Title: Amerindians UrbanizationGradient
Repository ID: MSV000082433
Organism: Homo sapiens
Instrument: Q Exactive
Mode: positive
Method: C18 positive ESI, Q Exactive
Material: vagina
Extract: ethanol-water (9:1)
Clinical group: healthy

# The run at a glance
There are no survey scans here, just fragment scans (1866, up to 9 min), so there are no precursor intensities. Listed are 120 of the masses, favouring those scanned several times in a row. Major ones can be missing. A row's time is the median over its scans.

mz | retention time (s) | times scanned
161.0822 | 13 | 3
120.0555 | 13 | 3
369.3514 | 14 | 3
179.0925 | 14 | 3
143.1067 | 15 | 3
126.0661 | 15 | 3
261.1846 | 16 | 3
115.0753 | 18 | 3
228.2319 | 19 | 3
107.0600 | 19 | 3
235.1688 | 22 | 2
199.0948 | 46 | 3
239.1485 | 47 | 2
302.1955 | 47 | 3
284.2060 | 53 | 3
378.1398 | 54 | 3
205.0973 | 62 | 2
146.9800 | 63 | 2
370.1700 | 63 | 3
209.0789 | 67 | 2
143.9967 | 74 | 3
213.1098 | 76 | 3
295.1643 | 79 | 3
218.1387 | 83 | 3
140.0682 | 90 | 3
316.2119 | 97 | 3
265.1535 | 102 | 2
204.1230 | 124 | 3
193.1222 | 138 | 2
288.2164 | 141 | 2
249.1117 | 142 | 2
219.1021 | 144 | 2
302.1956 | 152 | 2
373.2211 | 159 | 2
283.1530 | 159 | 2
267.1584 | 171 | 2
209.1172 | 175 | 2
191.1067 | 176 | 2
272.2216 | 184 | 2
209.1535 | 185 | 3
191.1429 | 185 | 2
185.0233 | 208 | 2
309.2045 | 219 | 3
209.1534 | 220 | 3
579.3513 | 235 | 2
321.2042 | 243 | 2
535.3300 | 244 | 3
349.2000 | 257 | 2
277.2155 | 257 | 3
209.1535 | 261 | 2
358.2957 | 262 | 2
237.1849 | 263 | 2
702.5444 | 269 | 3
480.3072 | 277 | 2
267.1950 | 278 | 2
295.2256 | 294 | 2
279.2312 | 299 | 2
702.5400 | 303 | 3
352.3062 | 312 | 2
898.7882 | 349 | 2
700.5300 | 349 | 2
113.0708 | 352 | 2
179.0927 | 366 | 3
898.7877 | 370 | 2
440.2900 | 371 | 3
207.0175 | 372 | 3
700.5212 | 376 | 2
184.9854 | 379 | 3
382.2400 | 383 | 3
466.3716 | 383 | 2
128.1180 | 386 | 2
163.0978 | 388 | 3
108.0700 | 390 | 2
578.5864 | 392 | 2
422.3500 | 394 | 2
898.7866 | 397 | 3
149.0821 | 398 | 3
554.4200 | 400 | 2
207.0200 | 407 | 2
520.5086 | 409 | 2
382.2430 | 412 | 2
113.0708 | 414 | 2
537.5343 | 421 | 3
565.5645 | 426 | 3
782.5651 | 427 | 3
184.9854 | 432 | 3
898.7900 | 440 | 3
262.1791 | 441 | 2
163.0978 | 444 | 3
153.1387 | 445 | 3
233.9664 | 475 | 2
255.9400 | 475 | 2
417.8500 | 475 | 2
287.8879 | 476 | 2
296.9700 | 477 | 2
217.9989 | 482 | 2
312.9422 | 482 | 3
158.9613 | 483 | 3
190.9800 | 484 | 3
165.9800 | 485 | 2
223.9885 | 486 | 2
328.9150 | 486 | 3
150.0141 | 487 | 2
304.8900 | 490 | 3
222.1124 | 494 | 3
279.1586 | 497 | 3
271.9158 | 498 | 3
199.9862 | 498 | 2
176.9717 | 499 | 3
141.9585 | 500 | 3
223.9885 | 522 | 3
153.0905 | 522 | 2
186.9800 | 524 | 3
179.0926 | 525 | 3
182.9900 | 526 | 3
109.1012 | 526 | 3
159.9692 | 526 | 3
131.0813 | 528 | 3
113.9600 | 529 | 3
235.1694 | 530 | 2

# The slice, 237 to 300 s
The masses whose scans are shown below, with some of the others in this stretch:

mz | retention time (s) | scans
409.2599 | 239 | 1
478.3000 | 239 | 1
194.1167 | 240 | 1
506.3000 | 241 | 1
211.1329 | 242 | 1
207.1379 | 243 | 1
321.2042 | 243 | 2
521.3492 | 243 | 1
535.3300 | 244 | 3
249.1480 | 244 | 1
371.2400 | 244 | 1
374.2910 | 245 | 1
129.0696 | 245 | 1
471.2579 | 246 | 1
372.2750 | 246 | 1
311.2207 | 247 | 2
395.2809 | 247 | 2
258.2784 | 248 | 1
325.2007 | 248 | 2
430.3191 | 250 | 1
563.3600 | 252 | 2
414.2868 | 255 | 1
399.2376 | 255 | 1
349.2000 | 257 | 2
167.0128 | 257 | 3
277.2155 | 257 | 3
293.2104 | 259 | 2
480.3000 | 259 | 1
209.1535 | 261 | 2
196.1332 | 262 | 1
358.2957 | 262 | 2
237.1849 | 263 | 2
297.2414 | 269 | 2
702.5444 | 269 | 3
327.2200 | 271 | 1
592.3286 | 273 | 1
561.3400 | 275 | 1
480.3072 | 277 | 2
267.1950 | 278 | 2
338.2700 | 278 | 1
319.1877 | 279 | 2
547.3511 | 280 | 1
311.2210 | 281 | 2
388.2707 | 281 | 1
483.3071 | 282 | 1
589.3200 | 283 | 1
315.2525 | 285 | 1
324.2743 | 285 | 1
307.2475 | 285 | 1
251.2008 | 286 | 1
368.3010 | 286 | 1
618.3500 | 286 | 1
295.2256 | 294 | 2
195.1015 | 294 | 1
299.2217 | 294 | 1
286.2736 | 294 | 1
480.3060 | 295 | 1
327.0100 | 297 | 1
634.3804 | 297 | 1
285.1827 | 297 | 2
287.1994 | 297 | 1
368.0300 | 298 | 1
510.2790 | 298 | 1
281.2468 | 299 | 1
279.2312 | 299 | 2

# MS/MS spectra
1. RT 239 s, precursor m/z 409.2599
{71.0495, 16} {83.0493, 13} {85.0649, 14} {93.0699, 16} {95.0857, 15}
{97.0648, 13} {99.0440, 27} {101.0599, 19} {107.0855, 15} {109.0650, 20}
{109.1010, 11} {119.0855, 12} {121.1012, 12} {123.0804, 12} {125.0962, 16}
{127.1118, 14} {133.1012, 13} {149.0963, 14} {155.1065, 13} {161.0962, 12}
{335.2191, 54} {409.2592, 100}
Low-mass fragments fit 149.0963 C10H13O+, 133.1012 C10H13+, 119.0855 C9H11+, 109.1010 C8H13+, 109.0650 C7H9O+, 107.0855 C8H11+, 95.0857 C7H11+, 93.0699 C7H9+, 83.0493 C5H7O+, 71.0495 C4H7O+.

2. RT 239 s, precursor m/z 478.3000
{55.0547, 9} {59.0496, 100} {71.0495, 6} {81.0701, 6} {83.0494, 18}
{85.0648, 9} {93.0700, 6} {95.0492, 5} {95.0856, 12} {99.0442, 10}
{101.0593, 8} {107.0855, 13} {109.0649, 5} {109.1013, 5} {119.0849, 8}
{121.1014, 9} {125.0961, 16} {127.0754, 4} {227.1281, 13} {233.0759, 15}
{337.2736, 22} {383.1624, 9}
Likely formula C23H40O9 ([M+NH4]+, ion C23H44NO9+). Confidence 0.85.
Peak assignments:
- 55.0547 C4H7+
- 59.0496 C3H7O+
- 71.0495 C4H7O+
- 81.0701 C6H9+
- 83.0494 C5H7O+
- 85.0648 C5H9O+
- 93.0700 C7H9+
- 95.0492 C6H7O+
- 95.0856 C7H11+
- 99.0442 C5H7O2+
- 101.0593 C5H9O2+
- 107.0855 C8H11+
- 109.0649 C7H9O+
- 109.1013 C8H13+
- 119.0849 C9H11+
- 125.0961 C8H13O+
- 127.0754 C7H11O2+
- 227.1281 C12H19O4+
- 337.2736 C21H37O3+

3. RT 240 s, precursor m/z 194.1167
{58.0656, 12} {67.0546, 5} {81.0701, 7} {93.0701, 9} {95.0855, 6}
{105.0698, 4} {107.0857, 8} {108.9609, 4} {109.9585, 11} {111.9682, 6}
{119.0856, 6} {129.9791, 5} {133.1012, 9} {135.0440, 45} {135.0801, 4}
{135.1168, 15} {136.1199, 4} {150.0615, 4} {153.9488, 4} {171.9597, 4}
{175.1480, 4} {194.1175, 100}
Tentative composition C11H16NO2+. Confidence 0.78.
Peak assignments:
- 58.0656 C3H8N+
- 67.0546 C5H7+
- 81.0701 C6H9+
- 93.0701 C7H9+
- 95.0855 C7H11+ loss of C4H5NO2
- 105.0698 C8H9+ loss of C3H7NO2
- 107.0857 C8H11+ loss of C3H5NO2
- 119.0856 C9H11+ loss of C2H5NO2
- 133.1012 C10H13+ loss of CH3NO2
- 135.0440 C8H7O2+ loss of C3H9N
- 135.0801 C9H11O+ loss of C2H5NO
- 135.1168 C10H15+ loss of CHNO2
- 194.1175 C11H16NO2+ precursor
Ranked candidates for C11H15NO2 [M+H]+:
- 1,3-Benzodioxolylbutanamine, CCC(N)Cc1ccc2c(c1)OCO2: 10%
- 2-oxa-4-azatetracyclo[6.3.1.16,10.01,5]tridecan-3-one, O=C1NC2C3CC4CC(C3)CC2(C4)O1: 3%
- other: 87%

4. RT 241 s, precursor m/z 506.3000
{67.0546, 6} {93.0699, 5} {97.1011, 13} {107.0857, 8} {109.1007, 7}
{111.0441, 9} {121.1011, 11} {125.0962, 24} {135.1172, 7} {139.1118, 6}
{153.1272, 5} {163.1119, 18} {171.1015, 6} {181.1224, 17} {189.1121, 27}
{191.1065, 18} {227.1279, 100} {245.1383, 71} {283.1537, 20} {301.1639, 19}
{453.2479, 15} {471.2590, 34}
Tentative composition C24H44NO10+. Confidence 0.88.
Peak assignments:
- 67.0546 C5H7+
- 93.0699 C7H9+
- 97.1011 C7H13+
- 107.0857 C8H11+
- 109.1007 C8H13+
- 111.0441 C6H7O2+
- 125.0962 C8H13O+
- 135.1172 C10H15+
- 139.1118 C9H15O+
- 153.1272 C10H17O+
- 163.1119 C11H15O+
- 171.1015 C9H15O3+
- 181.1224 C11H17O2+
- 189.1121 C9H17O4+
- 191.1065 C12H15O2+
- 227.1279 C12H19O4+
- 245.1383 C12H21O5+
- 283.1537 C15H23O5+
- 301.1639 C15H25O6+
- 453.2479 C24H37O8+ loss of 2 H2O + NH3
- 471.2590 C24H39O9+ loss of H2O + NH3

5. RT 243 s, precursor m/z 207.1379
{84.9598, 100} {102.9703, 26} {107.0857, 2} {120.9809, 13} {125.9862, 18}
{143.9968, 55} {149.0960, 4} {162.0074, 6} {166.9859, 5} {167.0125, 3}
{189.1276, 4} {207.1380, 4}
The ion is C13H19O2+. This scan alone may not settle the call. Much of the strong signal is not assigned to this ion.

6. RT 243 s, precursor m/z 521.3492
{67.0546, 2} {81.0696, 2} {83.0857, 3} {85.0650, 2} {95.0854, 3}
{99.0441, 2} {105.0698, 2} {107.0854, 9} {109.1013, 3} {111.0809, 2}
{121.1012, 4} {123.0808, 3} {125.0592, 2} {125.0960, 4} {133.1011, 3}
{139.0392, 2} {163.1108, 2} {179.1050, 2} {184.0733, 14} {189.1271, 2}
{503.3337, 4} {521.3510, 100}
Low-mass fragments fit 139.0392 C7H7O3+, 133.1011 C10H13+, 123.0808 C8H11O+, 111.0809 C7H11O+, 109.1013 C8H13+, 107.0854 C8H11+, 105.0698 C8H9+, 95.0854 C7H11+, 85.0650 C5H9O+, 83.0857 C6H11+, 81.0696 C6H9+, 67.0546 C5H7+.

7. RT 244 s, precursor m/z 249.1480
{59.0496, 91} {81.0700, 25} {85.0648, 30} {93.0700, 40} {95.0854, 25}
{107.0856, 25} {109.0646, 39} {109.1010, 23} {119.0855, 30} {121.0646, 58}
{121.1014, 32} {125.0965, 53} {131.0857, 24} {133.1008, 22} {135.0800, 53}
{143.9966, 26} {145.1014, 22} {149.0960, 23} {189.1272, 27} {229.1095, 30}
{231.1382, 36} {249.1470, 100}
The ion is C15H21O3+. This scan alone may not settle the call. Confidence 0.98.
Peak assignments:
- 59.0496 C3H7O+
- 81.0700 C6H9+
- 85.0648 C5H9O+
- 93.0700 C7H9+
- 95.0854 C7H11+
- 107.0856 C8H11+
- 109.0646 C7H9O+
- 109.1010 C8H13+
- 119.0855 C9H11+
- 121.0646 C8H9O+
- 125.0965 C8H13O+
- 131.0857 C10H11+
- 133.1008 C10H13+
- 135.0800 C9H11O+
- 145.1014 C11H13+
- 149.0960 C10H13O+
- 189.1272 C13H17O+ loss of C2H4O2
- 231.1382 C15H19O2+ loss of H2O
- 249.1470 C15H21O3+ precursor

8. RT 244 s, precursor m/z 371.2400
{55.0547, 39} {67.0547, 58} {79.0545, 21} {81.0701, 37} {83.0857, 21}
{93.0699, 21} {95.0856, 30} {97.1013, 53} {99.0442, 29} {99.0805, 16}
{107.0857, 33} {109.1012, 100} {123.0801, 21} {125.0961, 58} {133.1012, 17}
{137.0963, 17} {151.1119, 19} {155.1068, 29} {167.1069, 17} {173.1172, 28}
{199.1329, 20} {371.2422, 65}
Tentative composition C20H35O6+. This ion alone may not settle the call. Confidence 0.88.
Peak assignments:
- 55.0547 C4H7+
- 67.0547 C5H7+
- 79.0545 C6H7+
- 81.0701 C6H9+
- 83.0857 C6H11+
- 93.0699 C7H9+
- 95.0856 C7H11+
- 97.1013 C7H13+
- 99.0442 C5H7O2+
- 99.0805 C6H11O+
- 107.0857 C8H11+
- 109.1012 C8H13+
- 123.0801 C8H11O+
- 125.0961 C8H13O+
- 133.1012 C10H13+
- 137.0963 C9H13O+
- 151.1119 C10H15O+
- 155.1068 C9H15O2+
- 167.1069 C10H15O2+
- 173.1172 C9H17O3+
- 199.1329 C11H19O3+
- 371.2422 C20H35O6+ precursor

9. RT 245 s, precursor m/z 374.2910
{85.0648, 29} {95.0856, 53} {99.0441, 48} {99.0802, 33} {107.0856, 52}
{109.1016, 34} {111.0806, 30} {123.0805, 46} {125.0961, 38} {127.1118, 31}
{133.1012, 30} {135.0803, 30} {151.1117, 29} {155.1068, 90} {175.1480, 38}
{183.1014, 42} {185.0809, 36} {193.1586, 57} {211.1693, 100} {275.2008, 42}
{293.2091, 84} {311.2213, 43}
Tentative composition C20H40NO5+. This scan alone may not settle the call. Confidence 0.78.
Peak assignments:
- 85.0648 C5H9O+
- 95.0856 C7H11+
- 99.0441 C5H7O2+
- 99.0802 C6H11O+
- 107.0856 C8H11+
- 109.1016 C8H13+
- 111.0806 C7H11O+
- 123.0805 C8H11O+
- 125.0961 C8H13O+
- 127.1118 C8H15O+
- 133.1012 C10H13+
- 135.0803 C9H11O+
- 151.1117 C10H15O+
- 155.1068 C9H15O2+
- 175.1480 C13H19+
- 183.1014 C10H15O3+
- 185.0809 C9H13O4+
- 193.1586 C13H21O+
- 211.1693 C13H23O2+
- 275.2008 C18H27O2+
- 311.2213 C18H31O4+

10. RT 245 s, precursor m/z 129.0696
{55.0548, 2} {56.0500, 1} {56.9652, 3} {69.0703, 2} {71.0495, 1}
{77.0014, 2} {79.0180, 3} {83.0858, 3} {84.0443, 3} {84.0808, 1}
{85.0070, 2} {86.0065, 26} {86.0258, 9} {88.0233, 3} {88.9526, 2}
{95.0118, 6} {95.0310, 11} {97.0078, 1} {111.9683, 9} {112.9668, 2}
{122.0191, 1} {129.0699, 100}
Tentative composition C10H9+.

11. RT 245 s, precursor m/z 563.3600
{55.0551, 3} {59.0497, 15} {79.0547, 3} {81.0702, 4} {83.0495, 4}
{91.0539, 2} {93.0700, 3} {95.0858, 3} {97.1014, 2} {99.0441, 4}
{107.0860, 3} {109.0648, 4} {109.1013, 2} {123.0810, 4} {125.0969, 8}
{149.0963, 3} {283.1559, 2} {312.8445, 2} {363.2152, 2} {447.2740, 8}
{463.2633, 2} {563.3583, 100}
Candidate ion formulas, none certain: C32H51O8+, score 0.16. Low-mass fragments fit 149.0963 C10H13O+, 125.0969 C8H13O+, 123.0810 C8H11O+, 109.1013 C8H13+, 107.0860 C8H11+, 97.1014 C7H13+, 95.0858 C7H11+, 93.0700 C7H9+, 91.0539 C7H7+, 83.0495 C5H7O+, 81.0702 C6H9+, 79.0547 C6H7+, 59.0497 C3H7O+, 55.0551 C4H7+.

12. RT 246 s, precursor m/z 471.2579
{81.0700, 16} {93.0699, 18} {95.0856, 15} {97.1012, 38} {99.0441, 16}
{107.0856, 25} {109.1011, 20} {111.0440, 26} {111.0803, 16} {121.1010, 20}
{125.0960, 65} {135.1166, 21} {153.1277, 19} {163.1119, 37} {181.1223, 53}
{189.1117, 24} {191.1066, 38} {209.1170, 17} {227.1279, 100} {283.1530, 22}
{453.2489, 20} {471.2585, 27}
Tentative composition C24H39O9+. Confidence 0.88.
Peak assignments:
- 81.0700 C6H9+
- 93.0699 C7H9+
- 95.0856 C7H11+
- 97.1012 C7H13+
- 99.0441 C5H7O2+
- 107.0856 C8H11+
- 109.1011 C8H13+
- 111.0440 C6H7O2+
- 111.0803 C7H11O+
- 125.0960 C8H13O+
- 135.1166 C10H15+
- 153.1277 C10H17O+
- 163.1119 C11H15O+
- 181.1223 C11H17O2+
- 189.1117 C9H17O4+
- 191.1066 C12H15O2+
- 209.1170 C12H17O3+
- 227.1279 C12H19O4+
- 283.1530 C15H23O5+
- 453.2489 C24H37O8+ loss of H2O
- 471.2585 C24H39O9+ precursor

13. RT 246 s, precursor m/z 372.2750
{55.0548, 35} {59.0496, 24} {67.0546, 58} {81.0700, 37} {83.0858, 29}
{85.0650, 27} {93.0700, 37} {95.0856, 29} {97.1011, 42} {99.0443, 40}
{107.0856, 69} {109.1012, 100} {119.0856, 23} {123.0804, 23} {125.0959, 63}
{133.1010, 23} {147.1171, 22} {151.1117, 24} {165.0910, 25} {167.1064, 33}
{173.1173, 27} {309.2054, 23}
Tentative composition C20H38NO5+. This scan alone may not settle the call. Confidence 0.74.
Peak assignments:
- 55.0548 C4H7+
- 59.0496 C3H7O+
- 67.0546 C5H7+
- 81.0700 C6H9+
- 83.0858 C6H11+
- 85.0650 C5H9O+
- 93.0700 C7H9+
- 95.0856 C7H11+
- 97.1011 C7H13+
- 99.0443 C5H7O2+
- 107.0856 C8H11+
- 109.1012 C8H13+
- 119.0856 C9H11+
- 123.0804 C8H11O+
- 125.0959 C8H13O+
- 133.1010 C10H13+
- 147.1171 C11H15+
- 151.1117 C10H15O+
- 165.0910 C10H13O2+
- 167.1064 C10H15O2+
- 173.1173 C9H17O3+
- 309.2054 C18H29O4+

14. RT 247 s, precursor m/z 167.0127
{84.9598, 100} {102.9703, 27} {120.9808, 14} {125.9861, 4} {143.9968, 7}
Likely calcium adduct ion: CaC5H7N2O2+. Confidence 0.89.

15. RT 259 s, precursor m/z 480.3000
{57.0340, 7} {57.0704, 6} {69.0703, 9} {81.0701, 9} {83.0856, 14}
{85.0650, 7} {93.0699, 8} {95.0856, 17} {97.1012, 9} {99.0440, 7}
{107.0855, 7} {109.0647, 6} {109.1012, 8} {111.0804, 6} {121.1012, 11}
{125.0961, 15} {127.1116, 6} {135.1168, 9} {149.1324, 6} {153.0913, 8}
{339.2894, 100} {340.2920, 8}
Low-mass fragments fit 149.1324 C11H17+, 135.1168 C10H15+, 109.1012 C8H13+, 107.0855 C8H11+, 97.1012 C7H13+, 95.0856 C7H11+, 93.0699 C7H9+, 85.0650 C5H9O+, 83.0856 C6H11+, 81.0701 C6H9+, 69.0703 C5H9+, 57.0704 C4H9+, 57.0340 C3H5O+.

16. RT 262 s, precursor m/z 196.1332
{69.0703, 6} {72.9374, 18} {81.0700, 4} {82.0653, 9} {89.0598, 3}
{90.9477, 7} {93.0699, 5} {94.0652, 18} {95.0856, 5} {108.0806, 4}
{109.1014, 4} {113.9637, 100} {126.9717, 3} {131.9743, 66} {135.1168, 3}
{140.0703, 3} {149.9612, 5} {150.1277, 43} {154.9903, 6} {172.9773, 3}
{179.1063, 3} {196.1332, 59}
The ion is C11H18NO2+. Much of the strong signal is not assigned to this ion.

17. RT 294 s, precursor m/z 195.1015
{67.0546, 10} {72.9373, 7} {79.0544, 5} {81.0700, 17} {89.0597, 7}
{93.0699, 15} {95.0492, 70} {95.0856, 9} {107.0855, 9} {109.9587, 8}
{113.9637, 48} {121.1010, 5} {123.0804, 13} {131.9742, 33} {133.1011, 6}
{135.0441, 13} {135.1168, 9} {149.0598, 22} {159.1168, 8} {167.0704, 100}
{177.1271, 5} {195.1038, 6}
Likely formula C11H14O3 ([M+H]+, ion C11H15O3+). Confidence 0.94.
Peak assignments:
- 67.0546 C5H7+
- 79.0544 C6H7+
- 81.0700 C6H9+
- 93.0699 C7H9+
- 95.0492 C6H7O+
- 95.0856 C7H11+
- 107.0855 C8H11+ loss of C3H4O3
- 123.0804 C8H11O+ loss of C3H4O2
- 133.1011 C10H13+ loss of CH2O3
- 135.0441 C8H7O2+ loss of C3H8O
- 149.0598 C9H9O2+ loss of C2H6O
- 167.0704 C9H11O3+ loss of C2H4
- 195.1038 C11H15O3+ precursor

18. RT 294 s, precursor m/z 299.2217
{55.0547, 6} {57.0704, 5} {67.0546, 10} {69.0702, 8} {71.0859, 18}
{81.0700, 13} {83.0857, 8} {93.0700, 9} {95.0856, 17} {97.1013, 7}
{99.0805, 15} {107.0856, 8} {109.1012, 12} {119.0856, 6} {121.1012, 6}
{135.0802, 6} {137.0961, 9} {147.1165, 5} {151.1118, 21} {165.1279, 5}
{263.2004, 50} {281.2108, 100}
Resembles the [M+H]+ spectrum of FA 18:2;O (m/z 297.2424); the precursor differs by +O -CH2. That gives C17H30O4 ([M+H]+). The scaffold is a hypothesis.
Peak assignments:
- 55.0547 C4H7+
- 57.0704 C4H9+
- 67.0546 C5H7+
- 69.0702 C5H9+
- 71.0859 C5H11+
- 81.0700 C6H9+
- 83.0857 C6H11+
- 93.0700 C7H9+
- 95.0856 C7H11+
- 97.1013 C7H13+
- 99.0805 C6H11O+
- 107.0856 C8H11+
- 109.1012 C8H13+
- 119.0856 C9H11+
- 135.0802 C9H11O+
- 137.0961 C9H13O+
- 147.1165 C11H15+
- 151.1118 C10H15O+
- 165.1279 C11H17O+
- 263.2004 C17H27O2+ loss of 2 H2O
- 281.2108 C17H29O3+ loss of H2O

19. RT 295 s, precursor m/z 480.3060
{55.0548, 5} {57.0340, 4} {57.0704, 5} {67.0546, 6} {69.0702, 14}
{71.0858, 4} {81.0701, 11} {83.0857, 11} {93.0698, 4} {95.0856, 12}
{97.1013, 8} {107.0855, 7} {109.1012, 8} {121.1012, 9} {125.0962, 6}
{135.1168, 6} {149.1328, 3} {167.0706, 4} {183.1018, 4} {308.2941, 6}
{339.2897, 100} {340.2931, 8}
LPE 18:1, C23H46NO7P, [M+H]+; lysophosphatidylethanolamine by its class-specific fragments.
Peak assignments:
- 55.0548 C4H7+
- 57.0340 C3H5O+
- 57.0704 C4H9+
- 67.0546 C5H7+
- 69.0702 C5H9+
- 81.0701 C6H9+
- 83.0857 C6H11+
- 93.0698 C7H9+
- 95.0856 C7H11+
- 97.1013 C7H13+
- 107.0855 C8H11+
- 109.1012 C8H13+
- 125.0962 C8H13O+
- 135.1168 C10H15+
- 308.2941 C20H38NO+
- 339.2897 C21H39O3+

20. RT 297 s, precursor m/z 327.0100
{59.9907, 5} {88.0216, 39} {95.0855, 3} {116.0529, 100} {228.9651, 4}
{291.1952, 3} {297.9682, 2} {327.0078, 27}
Candidate ion formulas, none certain: C12H11N2O5S2+, score 0.70. The first would be C12H10N2O5S2 as [M+H]+. Under C12H11N2O5S2+: fragment formulas: 88.0216 C3H6NS+, 59.9907 CH2NS+.

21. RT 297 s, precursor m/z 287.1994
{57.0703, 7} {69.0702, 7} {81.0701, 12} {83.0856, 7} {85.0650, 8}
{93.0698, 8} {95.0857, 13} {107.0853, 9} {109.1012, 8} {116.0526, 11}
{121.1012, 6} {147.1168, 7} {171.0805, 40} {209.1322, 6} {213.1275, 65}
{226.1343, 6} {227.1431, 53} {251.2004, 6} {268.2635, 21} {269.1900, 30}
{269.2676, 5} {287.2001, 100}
The ion is C19H27O2+. Confidence 1.00.
Peak assignments:
- 57.0703 C4H9+
- 69.0702 C5H9+
- 81.0701 C6H9+
- 83.0856 C6H11+
- 85.0650 C5H9O+
- 93.0698 C7H9+
- 95.0857 C7H11+
- 107.0853 C8H11+
- 109.1012 C8H13+
- 147.1168 C11H15+
- 171.0805 C12H11O+
- 209.1322 C16H17+
- 213.1275 C15H17O+ loss of C4H10O
- 227.1431 C16H19O+ loss of C3H8O
- 269.1900 C19H25O+ loss of H2O
- 287.2001 C19H27O2+ precursor

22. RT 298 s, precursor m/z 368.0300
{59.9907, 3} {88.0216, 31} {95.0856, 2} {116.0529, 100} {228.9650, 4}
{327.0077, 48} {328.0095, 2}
Unassigned.

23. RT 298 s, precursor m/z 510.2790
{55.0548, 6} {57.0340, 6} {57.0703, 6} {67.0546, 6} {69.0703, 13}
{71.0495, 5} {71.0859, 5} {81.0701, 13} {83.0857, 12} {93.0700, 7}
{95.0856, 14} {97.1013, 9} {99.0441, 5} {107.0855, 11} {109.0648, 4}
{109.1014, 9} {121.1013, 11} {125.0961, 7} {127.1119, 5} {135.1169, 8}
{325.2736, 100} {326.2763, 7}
The ion is C23H45NO9P+. Confidence 0.94. Class: Glycerophospholipids.
Peak assignments:
- 55.0548 C4H7+
- 57.0340 C3H5O+
- 57.0703 C4H9+
- 67.0546 C5H7+
- 69.0703 C5H9+
- 71.0495 C4H7O+
- 71.0859 C5H11+
- 81.0701 C6H9+
- 83.0857 C6H11+
- 93.0700 C7H9+
- 95.0856 C7H11+
- 97.1013 C7H13+
- 99.0441 C5H7O2+
- 107.0855 C8H11+
- 109.0648 C7H9O+
- 109.1014 C8H13+
- 125.0961 C8H13O+
- 127.1119 C8H15O+
- 135.1169 C10H15+
- 325.2736 C20H37O3+

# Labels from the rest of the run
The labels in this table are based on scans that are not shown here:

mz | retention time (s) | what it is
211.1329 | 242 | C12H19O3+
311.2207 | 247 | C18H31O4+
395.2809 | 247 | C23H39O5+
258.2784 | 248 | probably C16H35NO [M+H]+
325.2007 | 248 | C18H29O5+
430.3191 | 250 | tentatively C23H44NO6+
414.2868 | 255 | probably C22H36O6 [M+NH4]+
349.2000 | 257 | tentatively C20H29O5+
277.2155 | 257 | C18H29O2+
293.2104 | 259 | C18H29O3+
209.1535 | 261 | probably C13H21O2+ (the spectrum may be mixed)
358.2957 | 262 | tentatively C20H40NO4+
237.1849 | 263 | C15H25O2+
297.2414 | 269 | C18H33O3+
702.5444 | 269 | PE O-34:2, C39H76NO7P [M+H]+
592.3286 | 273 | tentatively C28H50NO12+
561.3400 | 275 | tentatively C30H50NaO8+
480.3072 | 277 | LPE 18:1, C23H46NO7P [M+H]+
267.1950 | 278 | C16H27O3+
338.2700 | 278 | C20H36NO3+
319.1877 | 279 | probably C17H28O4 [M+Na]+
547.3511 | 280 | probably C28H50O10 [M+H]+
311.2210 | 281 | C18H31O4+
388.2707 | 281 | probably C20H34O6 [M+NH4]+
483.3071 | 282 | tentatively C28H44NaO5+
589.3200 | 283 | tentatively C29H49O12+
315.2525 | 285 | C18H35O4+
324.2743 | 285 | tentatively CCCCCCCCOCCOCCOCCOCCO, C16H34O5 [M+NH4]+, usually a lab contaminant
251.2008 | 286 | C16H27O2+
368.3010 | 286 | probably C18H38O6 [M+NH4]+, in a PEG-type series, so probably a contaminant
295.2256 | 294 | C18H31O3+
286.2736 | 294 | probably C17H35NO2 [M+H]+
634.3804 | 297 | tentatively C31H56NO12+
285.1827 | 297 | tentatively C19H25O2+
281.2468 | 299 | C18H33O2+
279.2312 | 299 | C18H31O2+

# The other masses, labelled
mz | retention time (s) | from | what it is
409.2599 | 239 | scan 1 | unassigned
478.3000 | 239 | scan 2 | probably C23H40O9 [M+NH4]+
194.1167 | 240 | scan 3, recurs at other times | tentatively C11H16NO2+ (perhaps background, or a peak's tail)
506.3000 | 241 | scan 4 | tentatively C24H44NO10+
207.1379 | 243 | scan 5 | probably C13H19O2+ (the spectrum may be mixed)
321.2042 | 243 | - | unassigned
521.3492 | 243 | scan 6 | unassigned
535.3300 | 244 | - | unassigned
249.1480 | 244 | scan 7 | probably C15H21O3+
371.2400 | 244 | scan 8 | tentatively C20H35O6+
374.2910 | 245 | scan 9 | tentatively C20H40NO5+
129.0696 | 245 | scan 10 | tentatively C10H9+
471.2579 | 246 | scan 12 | tentatively C24H39O9+
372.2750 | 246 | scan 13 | tentatively C20H38NO5+
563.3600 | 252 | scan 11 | unassigned
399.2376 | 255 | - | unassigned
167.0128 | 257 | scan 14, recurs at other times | probably a calcium adduct ion (perhaps background, or a peak's tail)
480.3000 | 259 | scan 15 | unassigned
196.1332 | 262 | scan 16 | probably C11H18NO2+ (the spectrum may be mixed)
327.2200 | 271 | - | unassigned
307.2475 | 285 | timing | probably [M+H]+ of the molecule that gives 324.2743 (tentatively CCCCCCCCOCCOCCOCCOCCO), usually a lab contaminant
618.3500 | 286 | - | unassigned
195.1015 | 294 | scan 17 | probably C11H14O3 [M+H]+
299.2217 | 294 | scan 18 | probably C17H30O4 [M+H]+
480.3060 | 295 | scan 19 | LPE 18:1, C23H46NO7P [M+H]+
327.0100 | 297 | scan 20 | unassigned
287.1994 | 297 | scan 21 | C19H27O2+
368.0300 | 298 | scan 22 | unassigned
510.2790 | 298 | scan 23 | C23H45NO9P+

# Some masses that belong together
- At 285 s, 2 masses probably come from one molecule, tentatively CCCCCCCCOCCOCCOCCOCCO (C16H34O5), usually a lab contaminant: 324.2743 [M+NH4]+ and 307.2475 [M+H]+.